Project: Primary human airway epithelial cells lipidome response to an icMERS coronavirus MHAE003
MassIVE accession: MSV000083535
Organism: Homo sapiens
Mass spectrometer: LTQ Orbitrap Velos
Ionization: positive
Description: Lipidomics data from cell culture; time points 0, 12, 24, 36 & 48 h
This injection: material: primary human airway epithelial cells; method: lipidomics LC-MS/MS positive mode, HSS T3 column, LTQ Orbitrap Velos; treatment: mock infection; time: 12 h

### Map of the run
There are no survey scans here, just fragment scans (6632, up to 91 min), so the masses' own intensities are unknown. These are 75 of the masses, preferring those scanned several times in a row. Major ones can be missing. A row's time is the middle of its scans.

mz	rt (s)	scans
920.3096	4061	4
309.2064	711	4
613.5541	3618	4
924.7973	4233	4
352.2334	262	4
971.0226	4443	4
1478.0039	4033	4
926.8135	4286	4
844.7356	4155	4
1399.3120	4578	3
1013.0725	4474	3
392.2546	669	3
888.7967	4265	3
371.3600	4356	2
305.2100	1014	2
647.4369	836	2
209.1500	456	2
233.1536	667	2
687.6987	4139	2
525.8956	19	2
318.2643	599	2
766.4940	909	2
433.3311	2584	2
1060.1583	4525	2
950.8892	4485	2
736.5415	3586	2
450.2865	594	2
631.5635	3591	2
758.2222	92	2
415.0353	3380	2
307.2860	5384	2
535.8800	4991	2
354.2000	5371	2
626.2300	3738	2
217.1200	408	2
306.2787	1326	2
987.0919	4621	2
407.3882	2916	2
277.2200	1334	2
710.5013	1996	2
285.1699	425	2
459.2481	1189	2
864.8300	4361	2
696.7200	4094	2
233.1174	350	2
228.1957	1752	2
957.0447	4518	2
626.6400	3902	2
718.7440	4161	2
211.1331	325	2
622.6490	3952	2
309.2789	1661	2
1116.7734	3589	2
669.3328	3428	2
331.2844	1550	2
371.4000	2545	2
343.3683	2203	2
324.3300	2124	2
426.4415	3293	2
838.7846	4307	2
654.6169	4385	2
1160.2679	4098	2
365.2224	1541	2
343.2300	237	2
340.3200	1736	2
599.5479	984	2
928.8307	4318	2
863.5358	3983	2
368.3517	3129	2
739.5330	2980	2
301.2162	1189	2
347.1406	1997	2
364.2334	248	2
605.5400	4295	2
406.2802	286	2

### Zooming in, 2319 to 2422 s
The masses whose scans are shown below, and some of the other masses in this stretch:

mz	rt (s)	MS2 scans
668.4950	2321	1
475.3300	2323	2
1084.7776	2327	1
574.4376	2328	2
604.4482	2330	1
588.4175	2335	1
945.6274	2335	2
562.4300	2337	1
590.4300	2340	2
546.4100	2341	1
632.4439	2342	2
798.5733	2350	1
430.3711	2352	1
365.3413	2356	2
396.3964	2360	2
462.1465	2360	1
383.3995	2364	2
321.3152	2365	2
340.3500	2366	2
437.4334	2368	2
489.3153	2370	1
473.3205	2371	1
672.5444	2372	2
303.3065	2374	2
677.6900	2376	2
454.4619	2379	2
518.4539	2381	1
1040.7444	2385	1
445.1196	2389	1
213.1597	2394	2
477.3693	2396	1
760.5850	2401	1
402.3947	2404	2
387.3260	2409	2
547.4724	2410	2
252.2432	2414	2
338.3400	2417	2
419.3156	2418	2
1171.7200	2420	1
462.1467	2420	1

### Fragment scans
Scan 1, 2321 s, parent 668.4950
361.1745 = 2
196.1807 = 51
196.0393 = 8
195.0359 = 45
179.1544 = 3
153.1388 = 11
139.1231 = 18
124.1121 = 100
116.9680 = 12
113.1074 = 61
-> By mass alone: 153.1388 C9H17N2+, 139.1231 C8H15N2+, 124.1121 C8H14N+, 113.1074 C6H13N2+. Candidate ion formulas, none certain: C35H66N5O7+ 0.14.

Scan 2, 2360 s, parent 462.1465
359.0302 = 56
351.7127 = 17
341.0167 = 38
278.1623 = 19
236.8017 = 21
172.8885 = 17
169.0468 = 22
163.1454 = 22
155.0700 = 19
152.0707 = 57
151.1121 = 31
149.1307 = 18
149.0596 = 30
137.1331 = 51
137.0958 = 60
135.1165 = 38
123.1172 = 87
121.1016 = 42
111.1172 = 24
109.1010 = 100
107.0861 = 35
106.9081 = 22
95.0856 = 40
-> Tentatively Cc1cc(Cl)ccc1S(=O)(=O)NCC1C2CCC(CC2)C1C=CCCCC(=O)O (C22H30ClNO4S, [M+Na]+).
Structure candidates for C22H30ClNO4S [M+Na]+, most likely first: Cc1cc(Cl)ccc1S(=O)(=O)NCC1C2CCC(CC2)C1C=CCCCC(=O)O (66%); other (34%)

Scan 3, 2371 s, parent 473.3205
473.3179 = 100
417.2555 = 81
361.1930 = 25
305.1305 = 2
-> Fragments: 417.2555 C25H38O3P+, 361.1930 C21H30O3P+. Ion C29H46O3P+, likely [M+H]+ of C29H45O3P; structure open. Class: Benzene and substituted derivatives.

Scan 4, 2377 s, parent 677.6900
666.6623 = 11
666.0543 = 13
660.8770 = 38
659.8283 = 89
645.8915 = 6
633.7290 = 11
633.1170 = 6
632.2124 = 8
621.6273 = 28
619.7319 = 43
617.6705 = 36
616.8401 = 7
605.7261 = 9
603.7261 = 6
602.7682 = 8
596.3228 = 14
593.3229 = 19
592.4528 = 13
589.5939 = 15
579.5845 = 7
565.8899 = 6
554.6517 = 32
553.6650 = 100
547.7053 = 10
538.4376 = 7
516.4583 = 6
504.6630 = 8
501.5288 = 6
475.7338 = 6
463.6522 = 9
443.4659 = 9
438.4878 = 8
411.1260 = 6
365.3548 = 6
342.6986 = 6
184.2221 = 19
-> Precursor loses C4H8 to 621.6273, C2H4O2 to 617.6705.

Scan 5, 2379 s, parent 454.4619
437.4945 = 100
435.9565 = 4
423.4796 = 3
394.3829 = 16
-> Ion formula probably C29H60NO2+. This scan alone may not settle the call. Much of the strong signal is not assigned to this ion.

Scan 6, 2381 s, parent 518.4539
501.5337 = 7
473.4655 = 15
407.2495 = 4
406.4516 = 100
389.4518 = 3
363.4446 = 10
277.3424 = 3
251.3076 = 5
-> Candidate ion formulas, none certain: C33H60NO3+ 0.09.

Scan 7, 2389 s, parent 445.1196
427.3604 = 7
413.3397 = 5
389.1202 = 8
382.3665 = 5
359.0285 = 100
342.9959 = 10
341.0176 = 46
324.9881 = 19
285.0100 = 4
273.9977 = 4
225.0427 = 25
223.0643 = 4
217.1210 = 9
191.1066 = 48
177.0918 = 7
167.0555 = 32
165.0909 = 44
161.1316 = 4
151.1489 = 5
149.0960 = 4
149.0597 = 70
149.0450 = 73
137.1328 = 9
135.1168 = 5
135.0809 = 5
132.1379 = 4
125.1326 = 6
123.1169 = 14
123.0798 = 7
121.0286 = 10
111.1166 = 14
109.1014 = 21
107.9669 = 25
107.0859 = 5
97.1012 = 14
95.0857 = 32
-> By mass alone: 123.1169 C9H15+, 111.1166 C8H15+, 109.1014 C8H13+, 97.1012 C7H13+, 95.0857 C7H11+.

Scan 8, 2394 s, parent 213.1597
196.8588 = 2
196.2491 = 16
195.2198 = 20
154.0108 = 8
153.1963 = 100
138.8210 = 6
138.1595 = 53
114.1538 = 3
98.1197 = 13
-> Ion formula probably C11H21N2O2+. Much of the strong signal is not assigned to this ion.

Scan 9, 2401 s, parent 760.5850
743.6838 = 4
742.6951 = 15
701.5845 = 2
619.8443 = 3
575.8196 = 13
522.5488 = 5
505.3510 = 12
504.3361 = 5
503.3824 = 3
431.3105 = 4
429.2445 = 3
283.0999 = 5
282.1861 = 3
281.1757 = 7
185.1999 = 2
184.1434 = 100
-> Ion formula probably C42H83NO8P+. This scan alone may not settle the call. Much of the strong signal is not assigned to this ion.

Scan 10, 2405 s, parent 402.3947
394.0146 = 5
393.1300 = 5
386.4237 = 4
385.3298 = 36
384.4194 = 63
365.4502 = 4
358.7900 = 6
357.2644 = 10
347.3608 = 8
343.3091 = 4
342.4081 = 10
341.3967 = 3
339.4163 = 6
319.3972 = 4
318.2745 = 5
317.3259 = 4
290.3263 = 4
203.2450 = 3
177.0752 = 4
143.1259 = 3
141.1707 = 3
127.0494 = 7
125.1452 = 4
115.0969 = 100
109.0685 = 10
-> Ion formula probably C24H52NO3+. This scan alone may not settle the call. Much of the strong signal is not assigned to this ion.

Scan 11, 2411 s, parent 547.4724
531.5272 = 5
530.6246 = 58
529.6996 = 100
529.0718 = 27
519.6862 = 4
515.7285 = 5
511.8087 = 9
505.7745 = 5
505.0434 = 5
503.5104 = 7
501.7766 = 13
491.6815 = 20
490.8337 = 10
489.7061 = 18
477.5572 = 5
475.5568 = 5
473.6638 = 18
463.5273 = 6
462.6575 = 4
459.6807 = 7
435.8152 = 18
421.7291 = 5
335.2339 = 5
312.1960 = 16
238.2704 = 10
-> Composition C35H63O4+; not identified further. This scan alone may not settle the call.

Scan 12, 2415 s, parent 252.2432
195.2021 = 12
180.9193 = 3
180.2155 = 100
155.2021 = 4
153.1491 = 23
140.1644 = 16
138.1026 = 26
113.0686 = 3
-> Composition C15H30N3+; not identified further. This scan alone may not settle the call. Much of the strong signal is not assigned to this ion.

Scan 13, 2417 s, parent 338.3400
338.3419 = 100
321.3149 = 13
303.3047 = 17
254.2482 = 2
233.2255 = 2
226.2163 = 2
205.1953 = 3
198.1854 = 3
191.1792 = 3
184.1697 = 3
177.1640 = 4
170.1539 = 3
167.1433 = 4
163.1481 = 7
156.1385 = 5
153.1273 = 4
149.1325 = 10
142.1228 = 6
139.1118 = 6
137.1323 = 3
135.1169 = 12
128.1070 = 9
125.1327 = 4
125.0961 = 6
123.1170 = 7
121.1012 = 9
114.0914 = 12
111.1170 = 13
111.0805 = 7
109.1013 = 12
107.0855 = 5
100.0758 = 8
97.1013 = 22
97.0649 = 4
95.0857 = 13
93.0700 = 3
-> Precursor loses NH3 to 321.3149, H2O + NH3 to 303.3047. Tentatively the lipid FA 22:1 amide (C22H43NO, [M+H]+). This scan alone may not settle the call.

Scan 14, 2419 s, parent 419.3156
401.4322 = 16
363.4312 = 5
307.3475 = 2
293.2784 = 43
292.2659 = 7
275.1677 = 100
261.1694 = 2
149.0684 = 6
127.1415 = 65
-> Composition C26H43O4+; not identified further. This scan alone may not settle the call. Much of the strong signal is not assigned to this ion.

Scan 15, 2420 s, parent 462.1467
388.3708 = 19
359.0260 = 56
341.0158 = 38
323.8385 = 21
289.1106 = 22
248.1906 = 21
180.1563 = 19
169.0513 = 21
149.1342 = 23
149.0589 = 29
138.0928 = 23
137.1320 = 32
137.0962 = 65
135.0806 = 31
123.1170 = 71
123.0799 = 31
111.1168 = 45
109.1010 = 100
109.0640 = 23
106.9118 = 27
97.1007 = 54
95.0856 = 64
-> By mass alone: 123.1170 C9H15+, 111.1168 C8H15+, 109.1010 C8H13+, 97.1007 C7H13+, 95.0856 C7H11+.

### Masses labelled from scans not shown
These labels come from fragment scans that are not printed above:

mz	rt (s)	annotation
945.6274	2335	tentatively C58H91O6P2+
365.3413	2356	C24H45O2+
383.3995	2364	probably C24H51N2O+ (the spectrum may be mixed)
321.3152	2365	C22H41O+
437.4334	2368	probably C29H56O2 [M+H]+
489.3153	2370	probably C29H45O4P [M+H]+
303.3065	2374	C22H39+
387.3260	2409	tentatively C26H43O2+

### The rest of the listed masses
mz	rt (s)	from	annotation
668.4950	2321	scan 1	no label
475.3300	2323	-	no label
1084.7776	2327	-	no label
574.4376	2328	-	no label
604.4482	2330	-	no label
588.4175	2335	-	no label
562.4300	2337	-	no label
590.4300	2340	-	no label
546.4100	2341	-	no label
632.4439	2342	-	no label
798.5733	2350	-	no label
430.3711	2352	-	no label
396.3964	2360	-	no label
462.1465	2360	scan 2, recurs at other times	tentatively Cc1cc(Cl)ccc1S(=O)(=O)NCC1C2CCC(CC2)C1C=CCCCC(=O)O, C22H30ClNO4S [M+Na]+ (perhaps background, or a peak's tail)
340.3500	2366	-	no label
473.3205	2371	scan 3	probably C29H45O3P [M+H]+
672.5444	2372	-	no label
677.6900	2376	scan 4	no label
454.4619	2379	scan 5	tentatively C29H60NO2+ (the spectrum may be mixed)
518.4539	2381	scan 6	no label
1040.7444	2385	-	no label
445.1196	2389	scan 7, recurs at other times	no label (perhaps background, or a peak's tail)
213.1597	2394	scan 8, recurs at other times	tentatively C11H21N2O2+ (the spectrum may be mixed) (perhaps background, or a peak's tail)
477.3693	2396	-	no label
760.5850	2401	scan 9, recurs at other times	tentatively C42H83NO8P+ (the spectrum may be mixed) (perhaps background, or a peak's tail)
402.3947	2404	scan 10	tentatively C24H52NO3+ (the spectrum may be mixed)
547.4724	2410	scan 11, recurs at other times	probably C35H63O4+ (perhaps background, or a peak's tail)
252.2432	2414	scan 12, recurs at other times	probably C15H30N3+ (the spectrum may be mixed) (perhaps background, or a peak's tail)
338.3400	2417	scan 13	tentatively FA 22:1 amide, C22H43NO [M+H]+, usually a lab contaminant
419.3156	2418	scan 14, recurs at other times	probably C26H43O4+ (the spectrum may be mixed) (perhaps background, or a peak's tail)
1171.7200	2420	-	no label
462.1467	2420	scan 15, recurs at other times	no label (perhaps background, or a peak's tail)